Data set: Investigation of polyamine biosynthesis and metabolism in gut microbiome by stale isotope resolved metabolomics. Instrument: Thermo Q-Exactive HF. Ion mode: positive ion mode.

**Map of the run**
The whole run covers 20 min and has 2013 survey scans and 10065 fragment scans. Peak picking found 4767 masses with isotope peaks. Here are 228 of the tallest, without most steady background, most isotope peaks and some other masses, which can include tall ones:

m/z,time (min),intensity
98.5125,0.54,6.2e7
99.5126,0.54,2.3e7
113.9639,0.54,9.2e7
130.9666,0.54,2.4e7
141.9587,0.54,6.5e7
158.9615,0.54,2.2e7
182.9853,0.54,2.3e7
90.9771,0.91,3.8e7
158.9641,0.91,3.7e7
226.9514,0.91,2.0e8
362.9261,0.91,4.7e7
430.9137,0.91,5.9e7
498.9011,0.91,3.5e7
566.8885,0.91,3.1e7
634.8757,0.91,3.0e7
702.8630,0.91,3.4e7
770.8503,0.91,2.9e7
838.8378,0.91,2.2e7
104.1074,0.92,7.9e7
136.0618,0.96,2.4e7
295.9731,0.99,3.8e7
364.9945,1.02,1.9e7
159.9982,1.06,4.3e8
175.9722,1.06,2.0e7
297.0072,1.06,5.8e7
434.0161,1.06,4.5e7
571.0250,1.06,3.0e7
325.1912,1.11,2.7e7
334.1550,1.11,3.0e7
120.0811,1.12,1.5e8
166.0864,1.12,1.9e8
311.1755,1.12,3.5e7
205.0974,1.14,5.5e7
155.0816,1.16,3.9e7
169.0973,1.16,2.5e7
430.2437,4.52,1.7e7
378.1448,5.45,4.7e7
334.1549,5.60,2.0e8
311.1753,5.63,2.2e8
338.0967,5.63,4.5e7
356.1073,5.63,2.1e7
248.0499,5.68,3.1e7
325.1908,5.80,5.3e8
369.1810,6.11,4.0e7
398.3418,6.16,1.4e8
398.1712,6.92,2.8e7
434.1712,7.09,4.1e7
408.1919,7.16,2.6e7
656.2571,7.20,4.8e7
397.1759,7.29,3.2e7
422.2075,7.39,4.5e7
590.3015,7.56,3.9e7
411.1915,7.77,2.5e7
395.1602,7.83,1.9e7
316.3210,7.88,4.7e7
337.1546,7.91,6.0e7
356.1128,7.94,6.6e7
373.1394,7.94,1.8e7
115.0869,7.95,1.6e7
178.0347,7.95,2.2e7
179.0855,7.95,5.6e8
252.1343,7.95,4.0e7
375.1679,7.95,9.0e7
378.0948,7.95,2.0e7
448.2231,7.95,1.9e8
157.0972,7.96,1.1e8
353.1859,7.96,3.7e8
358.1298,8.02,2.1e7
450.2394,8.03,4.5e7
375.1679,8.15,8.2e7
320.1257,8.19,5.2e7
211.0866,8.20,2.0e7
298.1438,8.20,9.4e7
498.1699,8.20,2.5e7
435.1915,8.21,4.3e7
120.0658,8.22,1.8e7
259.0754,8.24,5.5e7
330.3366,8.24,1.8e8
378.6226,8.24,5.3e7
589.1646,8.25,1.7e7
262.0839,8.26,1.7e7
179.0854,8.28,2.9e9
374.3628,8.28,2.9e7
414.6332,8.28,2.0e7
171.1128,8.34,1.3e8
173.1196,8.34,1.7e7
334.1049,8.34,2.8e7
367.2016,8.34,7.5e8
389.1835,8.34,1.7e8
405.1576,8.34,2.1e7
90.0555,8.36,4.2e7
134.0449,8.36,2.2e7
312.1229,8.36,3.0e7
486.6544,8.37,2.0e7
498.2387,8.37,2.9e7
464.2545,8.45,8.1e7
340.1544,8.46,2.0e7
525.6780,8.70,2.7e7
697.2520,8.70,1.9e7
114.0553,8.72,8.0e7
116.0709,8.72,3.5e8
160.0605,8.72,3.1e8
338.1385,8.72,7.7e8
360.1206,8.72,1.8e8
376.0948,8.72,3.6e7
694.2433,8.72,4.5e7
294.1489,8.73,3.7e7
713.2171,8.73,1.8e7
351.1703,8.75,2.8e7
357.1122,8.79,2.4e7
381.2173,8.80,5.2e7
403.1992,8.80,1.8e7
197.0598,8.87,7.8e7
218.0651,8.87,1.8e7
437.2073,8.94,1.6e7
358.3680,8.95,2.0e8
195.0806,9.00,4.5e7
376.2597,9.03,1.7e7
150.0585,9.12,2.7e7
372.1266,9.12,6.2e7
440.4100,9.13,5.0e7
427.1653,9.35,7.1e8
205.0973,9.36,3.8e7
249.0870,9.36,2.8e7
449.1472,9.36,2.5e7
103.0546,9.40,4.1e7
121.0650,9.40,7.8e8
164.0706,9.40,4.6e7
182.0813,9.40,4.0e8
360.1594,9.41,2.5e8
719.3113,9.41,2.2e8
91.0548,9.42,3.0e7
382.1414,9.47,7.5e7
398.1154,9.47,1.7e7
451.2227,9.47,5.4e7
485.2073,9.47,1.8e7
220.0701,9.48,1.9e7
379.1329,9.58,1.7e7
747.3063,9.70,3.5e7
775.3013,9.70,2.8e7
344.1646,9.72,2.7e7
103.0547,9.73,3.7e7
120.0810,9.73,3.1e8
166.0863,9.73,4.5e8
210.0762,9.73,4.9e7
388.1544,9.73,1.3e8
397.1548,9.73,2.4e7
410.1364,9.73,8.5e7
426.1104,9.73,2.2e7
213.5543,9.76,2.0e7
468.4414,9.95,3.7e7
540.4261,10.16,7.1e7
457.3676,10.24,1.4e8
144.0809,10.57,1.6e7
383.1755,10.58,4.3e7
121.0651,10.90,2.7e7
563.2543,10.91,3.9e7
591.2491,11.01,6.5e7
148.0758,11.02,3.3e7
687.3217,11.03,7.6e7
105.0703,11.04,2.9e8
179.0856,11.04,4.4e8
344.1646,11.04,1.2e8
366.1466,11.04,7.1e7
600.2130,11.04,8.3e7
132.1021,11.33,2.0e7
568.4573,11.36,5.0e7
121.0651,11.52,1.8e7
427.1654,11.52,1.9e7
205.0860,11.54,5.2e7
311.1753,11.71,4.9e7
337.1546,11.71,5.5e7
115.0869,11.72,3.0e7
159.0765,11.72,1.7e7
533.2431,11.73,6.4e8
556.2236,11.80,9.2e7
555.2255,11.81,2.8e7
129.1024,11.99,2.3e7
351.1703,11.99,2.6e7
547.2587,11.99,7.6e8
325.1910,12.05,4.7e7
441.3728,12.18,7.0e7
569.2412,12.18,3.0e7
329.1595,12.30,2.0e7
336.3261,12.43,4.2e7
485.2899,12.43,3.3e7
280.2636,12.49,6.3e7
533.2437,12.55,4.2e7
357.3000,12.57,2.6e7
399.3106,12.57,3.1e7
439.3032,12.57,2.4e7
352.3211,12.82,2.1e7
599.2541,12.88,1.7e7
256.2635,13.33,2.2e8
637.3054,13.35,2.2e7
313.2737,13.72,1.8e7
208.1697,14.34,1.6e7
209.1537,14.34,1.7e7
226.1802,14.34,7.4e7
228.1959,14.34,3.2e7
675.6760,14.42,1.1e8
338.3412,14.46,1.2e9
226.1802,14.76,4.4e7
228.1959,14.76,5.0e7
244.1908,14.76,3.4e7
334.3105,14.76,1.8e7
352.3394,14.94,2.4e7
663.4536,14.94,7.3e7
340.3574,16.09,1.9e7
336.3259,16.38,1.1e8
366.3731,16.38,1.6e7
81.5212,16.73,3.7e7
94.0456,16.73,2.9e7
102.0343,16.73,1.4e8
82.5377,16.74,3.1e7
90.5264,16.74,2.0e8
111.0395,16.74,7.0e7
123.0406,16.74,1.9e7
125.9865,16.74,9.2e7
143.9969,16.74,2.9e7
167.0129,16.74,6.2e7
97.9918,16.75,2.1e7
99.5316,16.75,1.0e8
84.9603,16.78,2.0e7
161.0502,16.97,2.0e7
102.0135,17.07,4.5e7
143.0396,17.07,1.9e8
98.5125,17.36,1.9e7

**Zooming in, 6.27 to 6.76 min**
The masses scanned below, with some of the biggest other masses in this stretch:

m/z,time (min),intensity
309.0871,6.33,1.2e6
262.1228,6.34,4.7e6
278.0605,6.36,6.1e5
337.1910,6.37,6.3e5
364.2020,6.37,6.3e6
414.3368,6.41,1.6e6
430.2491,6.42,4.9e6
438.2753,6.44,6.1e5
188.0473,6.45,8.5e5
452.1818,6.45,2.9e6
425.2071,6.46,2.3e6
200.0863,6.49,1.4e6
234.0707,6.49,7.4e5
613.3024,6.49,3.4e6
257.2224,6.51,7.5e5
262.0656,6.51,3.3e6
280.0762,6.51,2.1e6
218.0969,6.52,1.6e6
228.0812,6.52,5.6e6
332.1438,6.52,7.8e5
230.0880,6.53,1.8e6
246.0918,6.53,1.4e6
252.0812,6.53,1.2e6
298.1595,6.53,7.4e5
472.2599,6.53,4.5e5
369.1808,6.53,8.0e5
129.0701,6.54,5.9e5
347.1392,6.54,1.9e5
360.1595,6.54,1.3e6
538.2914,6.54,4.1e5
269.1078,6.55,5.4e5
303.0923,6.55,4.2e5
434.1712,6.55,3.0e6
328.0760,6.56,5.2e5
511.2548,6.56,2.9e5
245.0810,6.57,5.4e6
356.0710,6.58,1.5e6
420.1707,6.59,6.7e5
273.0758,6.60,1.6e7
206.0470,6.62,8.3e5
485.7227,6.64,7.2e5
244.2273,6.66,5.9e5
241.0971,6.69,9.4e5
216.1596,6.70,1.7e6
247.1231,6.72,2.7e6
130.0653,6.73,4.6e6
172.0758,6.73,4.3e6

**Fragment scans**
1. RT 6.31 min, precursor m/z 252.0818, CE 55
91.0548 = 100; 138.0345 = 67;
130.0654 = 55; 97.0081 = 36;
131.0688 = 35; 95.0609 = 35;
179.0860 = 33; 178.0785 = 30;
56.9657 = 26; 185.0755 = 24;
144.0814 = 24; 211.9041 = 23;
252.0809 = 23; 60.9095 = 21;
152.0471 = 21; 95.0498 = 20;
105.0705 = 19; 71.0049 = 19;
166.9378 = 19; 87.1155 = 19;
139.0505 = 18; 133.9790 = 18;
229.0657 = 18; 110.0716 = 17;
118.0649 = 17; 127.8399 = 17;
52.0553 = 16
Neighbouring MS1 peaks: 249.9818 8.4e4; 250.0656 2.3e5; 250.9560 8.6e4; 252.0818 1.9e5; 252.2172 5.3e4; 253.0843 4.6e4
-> Low-mass fragments fit 144.0814 C10H10N+, 139.0505 C6H7N2O2+, 130.0654 C9H8N+, 110.0716 C5H8N3+, 105.0705 C8H9+, 95.0609 C5H7N2+, 95.0498 C6H7O+, 91.0548 C7H7+. Formula: undetermined. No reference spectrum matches.

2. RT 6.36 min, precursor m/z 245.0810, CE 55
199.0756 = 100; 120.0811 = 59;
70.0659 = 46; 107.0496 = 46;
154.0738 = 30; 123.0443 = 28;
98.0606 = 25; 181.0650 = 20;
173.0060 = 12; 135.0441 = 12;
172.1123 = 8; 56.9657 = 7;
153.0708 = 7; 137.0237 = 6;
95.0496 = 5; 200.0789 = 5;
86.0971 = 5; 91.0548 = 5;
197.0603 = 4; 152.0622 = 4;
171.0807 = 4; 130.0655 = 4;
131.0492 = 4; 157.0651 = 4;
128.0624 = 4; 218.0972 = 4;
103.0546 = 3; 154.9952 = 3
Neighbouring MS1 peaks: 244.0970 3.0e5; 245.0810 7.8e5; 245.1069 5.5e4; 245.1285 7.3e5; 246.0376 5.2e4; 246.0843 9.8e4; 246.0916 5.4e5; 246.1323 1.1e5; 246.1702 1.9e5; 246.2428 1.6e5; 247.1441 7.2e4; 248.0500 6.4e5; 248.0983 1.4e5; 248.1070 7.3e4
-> Losses from the precursor: CH2O2 to 199.0756. Low-mass fragments fit 153.0708 C12H9+, 123.0443 C7H7O2+, 107.0496 C7H7O+, 98.0606 C5H8NO+, 95.0496 C6H7O+, 70.0659 C4H8N+. Formula: undetermined. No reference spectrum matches. The spectrum may be mixed.

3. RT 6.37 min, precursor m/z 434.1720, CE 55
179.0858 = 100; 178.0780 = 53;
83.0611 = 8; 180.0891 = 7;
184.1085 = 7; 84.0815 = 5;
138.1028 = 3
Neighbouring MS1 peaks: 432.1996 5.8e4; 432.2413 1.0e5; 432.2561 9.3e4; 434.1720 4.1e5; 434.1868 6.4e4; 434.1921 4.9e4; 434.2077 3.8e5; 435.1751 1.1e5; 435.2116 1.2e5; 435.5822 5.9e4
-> Best ion formula, uncertain: C24H24N3O5+. The spectrum may be mixed.
Assigned peaks: 184.1085 C8H14N3O2+; 179.0858 C14H11+; 178.0780 C14H10+•; 84.0815 C5H10N+; 83.0611 C4H7N2+

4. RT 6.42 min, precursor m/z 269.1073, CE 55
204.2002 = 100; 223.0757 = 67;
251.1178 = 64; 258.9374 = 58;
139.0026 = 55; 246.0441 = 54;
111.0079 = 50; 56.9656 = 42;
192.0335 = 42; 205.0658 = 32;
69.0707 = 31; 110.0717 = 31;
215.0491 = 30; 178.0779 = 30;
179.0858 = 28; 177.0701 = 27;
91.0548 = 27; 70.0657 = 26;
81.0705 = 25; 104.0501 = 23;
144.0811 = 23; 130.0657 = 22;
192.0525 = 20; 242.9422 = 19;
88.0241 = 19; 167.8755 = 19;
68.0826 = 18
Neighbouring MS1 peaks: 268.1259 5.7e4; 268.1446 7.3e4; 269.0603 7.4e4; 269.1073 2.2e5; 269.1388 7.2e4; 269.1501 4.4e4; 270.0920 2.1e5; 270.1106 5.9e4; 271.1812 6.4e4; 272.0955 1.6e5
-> Low-mass fragments fit 144.0811 C10H10N+, 130.0657 C9H8N+, 110.0717 C5H8N3+, 104.0501 C7H6N+, 91.0548 C7H7+, 81.0705 C6H9+, 70.0657 C4H8N+, 69.0707 C5H9+. Formula: undetermined. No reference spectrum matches.

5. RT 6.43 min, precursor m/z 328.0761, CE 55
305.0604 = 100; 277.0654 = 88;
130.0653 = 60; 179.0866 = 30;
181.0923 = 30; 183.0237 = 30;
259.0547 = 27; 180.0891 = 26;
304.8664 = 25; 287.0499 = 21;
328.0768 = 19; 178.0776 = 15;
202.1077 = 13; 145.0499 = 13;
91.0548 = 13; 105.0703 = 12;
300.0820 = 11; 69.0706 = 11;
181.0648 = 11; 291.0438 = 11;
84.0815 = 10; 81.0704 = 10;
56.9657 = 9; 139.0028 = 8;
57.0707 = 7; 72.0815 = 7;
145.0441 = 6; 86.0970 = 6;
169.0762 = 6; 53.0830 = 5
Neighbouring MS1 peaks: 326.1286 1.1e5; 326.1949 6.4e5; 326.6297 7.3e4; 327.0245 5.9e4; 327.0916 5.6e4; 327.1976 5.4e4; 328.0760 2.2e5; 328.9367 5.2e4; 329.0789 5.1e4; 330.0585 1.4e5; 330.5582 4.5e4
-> Losses from the precursor: CO to 300.0820. Low-mass fragments fit 145.0499 C6H9O4+, 130.0653 C9H8N+, 105.0703 C8H9+, 91.0548 C7H7+, 86.0970 C5H12N+, 84.0815 C5H10N+, 81.0704 C6H9+, 72.0815 C4H10N+, 69.0706 C5H9+. Formula: undetermined. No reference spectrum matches.

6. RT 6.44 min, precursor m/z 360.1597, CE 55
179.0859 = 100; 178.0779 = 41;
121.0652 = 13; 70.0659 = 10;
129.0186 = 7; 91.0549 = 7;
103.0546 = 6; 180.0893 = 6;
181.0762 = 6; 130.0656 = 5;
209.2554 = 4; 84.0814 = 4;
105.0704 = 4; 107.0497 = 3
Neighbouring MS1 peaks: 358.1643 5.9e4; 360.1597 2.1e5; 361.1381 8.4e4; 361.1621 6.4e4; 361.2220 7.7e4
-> The ion is C23H22NO3+. Likely class: Fluorenes.
Assigned peaks: 179.0859 C14H11+; 178.0779 C14H10+•; 130.0656 C9H8N+; 121.0652 C8H9O+; 103.0546 C8H7+; 91.0549 C7H7+; 84.0814 C5H10N+; 70.0659 C4H8N+

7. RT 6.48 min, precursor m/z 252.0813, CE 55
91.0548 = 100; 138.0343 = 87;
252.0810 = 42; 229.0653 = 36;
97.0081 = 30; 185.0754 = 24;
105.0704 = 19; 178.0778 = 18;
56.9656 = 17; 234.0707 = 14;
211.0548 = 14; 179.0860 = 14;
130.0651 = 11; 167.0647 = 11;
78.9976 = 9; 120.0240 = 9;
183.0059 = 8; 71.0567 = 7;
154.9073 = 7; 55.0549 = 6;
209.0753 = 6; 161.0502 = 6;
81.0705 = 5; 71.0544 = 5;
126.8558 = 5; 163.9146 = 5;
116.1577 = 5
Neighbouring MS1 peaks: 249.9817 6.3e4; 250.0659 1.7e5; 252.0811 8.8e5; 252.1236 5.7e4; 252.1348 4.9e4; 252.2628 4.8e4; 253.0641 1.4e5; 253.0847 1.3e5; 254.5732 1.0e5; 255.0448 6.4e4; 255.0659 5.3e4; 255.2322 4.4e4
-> Losses from the precursor: H2O to 234.0707. Low-mass fragments fit 105.0704 C8H9+, 91.0548 C7H7+, 81.0705 C6H9+, 55.0549 C4H7+. Formula: undetermined. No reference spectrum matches.

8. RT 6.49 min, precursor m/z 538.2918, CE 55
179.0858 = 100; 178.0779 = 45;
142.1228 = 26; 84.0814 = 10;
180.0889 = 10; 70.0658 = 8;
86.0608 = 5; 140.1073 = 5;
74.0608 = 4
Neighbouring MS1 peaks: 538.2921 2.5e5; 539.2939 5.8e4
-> Low-mass fragments fit 142.1228 C8H16NO+, 84.0814 C5H10N+, 70.0658 C4H8N+. Ranked ion formulas (unconfirmed): C30H40N3O6+ 0.44. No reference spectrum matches.

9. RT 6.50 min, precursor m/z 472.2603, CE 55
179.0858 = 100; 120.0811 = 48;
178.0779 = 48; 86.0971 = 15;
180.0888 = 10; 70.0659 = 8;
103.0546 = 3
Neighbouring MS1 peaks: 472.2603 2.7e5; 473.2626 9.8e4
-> Best ion formula, uncertain: C29H34N3O3+.
Assigned peaks: 179.0858 C14H11+; 178.0779 C14H10+•; 120.0811 C8H10N+; 86.0971 C5H12N+; 70.0659 C4H8N+

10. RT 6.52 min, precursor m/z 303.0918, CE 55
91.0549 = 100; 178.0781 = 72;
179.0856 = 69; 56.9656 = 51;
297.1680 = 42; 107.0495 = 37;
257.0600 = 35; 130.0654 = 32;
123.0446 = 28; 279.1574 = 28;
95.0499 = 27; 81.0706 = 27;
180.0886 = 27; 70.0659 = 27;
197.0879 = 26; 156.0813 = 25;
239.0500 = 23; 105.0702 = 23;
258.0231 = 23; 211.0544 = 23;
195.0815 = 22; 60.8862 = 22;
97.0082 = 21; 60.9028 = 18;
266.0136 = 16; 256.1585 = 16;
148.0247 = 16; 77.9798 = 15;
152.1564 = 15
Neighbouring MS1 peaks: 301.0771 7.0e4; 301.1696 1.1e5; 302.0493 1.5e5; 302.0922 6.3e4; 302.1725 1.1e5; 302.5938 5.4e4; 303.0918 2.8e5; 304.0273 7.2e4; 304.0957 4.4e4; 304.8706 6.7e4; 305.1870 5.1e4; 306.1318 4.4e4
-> Low-mass fragments fit 156.0813 C11H10N+, 130.0654 C9H8N+, 123.0446 C7H7O2+, 107.0495 C7H7O+, 105.0702 C8H9+, 95.0499 C6H7O+, 91.0549 C7H7+, 81.0706 C6H9+, 70.0659 C4H8N+. Formula: undetermined. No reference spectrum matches.

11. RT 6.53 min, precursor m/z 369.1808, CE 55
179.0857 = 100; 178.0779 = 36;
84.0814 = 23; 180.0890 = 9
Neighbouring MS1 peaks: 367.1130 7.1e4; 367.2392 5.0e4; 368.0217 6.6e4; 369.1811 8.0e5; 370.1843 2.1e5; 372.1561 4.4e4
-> Likely formula C21H24N2O4 ([M+H]+, ion C21H25N2O4+). Likely class: Fluorenes.
Assigned peaks: 179.0857 C14H11+; 178.0779 C14H10+•; 84.0814 C5H10N+

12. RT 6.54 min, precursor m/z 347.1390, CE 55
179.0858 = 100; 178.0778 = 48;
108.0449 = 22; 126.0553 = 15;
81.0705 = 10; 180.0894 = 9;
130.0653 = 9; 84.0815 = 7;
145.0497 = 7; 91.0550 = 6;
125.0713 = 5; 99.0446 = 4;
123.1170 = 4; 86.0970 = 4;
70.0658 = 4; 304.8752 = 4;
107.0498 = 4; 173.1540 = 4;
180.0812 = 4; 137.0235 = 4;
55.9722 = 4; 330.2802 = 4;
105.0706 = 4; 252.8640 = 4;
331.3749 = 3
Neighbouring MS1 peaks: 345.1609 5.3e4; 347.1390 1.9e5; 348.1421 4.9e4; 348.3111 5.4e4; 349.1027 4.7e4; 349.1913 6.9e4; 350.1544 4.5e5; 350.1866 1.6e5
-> Best ion formula, uncertain: C21H19N2O3+. Likely class: Fluorenes.
Assigned peaks: 179.0858 C14H11+; 178.0778 C14H10+•; 130.0653 C9H8N+; 126.0553 C6H8NO2+; 125.0713 C6H9N2O+; 108.0449 C6H6NO+; 107.0498 C7H7O+; 99.0446 C5H7O2+; 91.0550 C7H7+; 84.0815 C5H10N+; 81.0705 C6H9+; 70.0658 C4H8N+

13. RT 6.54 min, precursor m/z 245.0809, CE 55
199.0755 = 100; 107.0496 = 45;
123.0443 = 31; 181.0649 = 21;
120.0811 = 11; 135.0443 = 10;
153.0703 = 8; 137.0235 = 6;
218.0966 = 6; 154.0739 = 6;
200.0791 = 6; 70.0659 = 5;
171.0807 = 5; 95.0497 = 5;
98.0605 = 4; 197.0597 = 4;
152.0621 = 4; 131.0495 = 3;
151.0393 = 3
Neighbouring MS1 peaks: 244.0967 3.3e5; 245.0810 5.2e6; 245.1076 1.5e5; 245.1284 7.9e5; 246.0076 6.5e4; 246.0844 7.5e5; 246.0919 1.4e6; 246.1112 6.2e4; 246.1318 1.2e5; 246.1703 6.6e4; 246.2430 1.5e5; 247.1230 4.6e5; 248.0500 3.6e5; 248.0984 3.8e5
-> Losses from the precursor: CH2O2 to 199.0755, CH2O2 + H2O to 181.0649. Low-mass fragments fit 171.0807 C12H11O+, 137.0235 C7H5O3+, 123.0443 C7H7O2+, 107.0496 C7H7O+, 95.0497 C6H7O+, 70.0659 C4H8N+. Formula: undetermined. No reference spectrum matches.

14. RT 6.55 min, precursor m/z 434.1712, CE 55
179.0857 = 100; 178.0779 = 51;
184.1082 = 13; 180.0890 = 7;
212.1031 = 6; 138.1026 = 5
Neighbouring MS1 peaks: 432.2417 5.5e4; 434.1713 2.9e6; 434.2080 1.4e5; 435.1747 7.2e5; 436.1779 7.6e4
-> Best ion formula, uncertain: C24H24N3O5+.
Assigned peaks: 212.1031 C9H14N3O3+; 184.1082 C8H14N3O2+; 179.0857 C14H11+; 178.0779 C14H10+•; 138.1026 C7H12N3+

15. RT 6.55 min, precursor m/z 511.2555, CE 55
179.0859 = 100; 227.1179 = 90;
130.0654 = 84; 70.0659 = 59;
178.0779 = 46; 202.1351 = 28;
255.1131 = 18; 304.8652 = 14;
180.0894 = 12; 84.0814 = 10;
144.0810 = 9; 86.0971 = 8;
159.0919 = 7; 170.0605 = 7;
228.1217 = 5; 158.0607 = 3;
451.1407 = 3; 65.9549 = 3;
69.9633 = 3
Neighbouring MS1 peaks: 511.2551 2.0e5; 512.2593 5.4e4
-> Low-mass fragments fit 159.0919 C10H11N2+, 144.0810 C10H10N+, 130.0654 C9H8N+, 86.0971 C5H12N+, 84.0814 C5H10N+, 70.0659 C4H8N+. Formula: undetermined. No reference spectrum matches.

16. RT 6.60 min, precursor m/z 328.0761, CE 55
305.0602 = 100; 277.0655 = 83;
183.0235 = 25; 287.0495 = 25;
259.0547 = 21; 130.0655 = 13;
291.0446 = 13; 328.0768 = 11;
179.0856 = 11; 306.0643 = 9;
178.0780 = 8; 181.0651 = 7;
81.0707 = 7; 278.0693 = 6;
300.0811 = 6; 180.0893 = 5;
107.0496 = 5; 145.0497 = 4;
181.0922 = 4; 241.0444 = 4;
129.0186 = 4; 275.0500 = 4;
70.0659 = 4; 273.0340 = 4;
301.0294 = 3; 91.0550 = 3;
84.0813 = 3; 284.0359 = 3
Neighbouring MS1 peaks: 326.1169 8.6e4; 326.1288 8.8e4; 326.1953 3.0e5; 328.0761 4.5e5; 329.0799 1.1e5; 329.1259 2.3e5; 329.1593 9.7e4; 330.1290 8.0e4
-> Low-mass fragments fit 130.0655 C9H8N+, 81.0707 C6H9+. Formula: undetermined. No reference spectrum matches.

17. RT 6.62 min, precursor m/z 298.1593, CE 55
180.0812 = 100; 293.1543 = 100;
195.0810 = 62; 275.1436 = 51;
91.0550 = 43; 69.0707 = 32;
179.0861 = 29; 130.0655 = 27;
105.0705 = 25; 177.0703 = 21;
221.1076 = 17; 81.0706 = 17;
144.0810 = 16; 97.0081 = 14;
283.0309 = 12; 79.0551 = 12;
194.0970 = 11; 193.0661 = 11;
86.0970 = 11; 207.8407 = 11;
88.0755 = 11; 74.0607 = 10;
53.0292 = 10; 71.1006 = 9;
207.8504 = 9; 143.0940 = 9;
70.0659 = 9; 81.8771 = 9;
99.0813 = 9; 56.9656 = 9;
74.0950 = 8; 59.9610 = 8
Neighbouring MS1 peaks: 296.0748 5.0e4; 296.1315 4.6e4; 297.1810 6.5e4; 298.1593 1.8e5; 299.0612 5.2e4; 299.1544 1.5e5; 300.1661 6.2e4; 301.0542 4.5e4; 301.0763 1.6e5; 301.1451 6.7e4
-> Low-mass fragments fit 105.0705 C8H9+, 99.0813 C6H11O+, 91.0550 C7H7+, 86.0970 C5H12N+, 81.0706 C6H9+, 74.0607 C3H8NO+, 70.0659 C4H8N+, 69.0707 C5H9+. Formula: undetermined. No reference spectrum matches.

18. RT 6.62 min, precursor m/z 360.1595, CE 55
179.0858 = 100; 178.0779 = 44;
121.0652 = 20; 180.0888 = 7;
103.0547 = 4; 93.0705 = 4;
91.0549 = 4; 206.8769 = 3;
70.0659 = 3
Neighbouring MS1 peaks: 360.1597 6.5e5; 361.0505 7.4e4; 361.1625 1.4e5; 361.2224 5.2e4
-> The ion is C23H22NO3+. Likely class: Fluorenes.
Assigned peaks: 179.0858 C14H11+; 178.0779 C14H10+•; 121.0652 C8H9O+

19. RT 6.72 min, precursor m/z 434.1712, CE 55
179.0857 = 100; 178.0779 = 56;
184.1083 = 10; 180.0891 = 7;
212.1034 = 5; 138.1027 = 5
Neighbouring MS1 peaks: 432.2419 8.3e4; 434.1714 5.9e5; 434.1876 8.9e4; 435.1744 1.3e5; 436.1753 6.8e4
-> Best ion formula, uncertain: C24H24N3O5+.
Assigned peaks: 212.1034 C9H14N3O3+; 184.1083 C8H14N3O2+; 179.0857 C14H11+; 178.0779 C14H10+•; 138.1027 C7H12N3+

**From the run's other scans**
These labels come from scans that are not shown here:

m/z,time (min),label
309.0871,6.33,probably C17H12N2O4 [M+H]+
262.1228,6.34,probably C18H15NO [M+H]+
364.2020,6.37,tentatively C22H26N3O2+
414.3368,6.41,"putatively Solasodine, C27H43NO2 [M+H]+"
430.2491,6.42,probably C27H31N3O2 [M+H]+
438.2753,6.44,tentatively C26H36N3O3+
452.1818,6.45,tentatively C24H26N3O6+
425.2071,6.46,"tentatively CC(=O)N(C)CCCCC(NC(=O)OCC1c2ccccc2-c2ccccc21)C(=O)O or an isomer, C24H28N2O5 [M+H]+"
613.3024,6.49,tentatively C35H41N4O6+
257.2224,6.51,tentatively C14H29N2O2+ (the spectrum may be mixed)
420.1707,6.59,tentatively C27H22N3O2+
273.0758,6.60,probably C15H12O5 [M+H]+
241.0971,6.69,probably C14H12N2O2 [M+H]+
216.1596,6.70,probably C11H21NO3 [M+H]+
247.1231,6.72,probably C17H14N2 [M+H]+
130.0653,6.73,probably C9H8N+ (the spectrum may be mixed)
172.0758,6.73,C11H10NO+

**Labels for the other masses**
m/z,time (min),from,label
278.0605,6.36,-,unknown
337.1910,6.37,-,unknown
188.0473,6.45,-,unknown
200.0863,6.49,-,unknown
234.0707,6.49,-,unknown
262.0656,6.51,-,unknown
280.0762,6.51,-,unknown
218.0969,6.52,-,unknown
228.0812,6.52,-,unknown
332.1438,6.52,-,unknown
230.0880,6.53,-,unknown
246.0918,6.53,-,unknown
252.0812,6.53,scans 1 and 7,unknown
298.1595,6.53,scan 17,unknown
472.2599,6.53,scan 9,tentatively C29H34N3O3+
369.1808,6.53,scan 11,probably C21H24N2O4 [M+H]+
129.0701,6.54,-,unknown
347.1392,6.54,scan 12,tentatively C21H19N2O3+
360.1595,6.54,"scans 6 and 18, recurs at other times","C23H22NO3+ (perhaps background, or a peak's tail)"
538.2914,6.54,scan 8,unknown
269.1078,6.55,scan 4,unknown
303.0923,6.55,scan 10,unknown
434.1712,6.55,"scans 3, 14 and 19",tentatively C24H24N3O5+ (the spectrum may be mixed)
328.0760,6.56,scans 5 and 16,unknown
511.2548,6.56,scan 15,unknown
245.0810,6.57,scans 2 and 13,unknown
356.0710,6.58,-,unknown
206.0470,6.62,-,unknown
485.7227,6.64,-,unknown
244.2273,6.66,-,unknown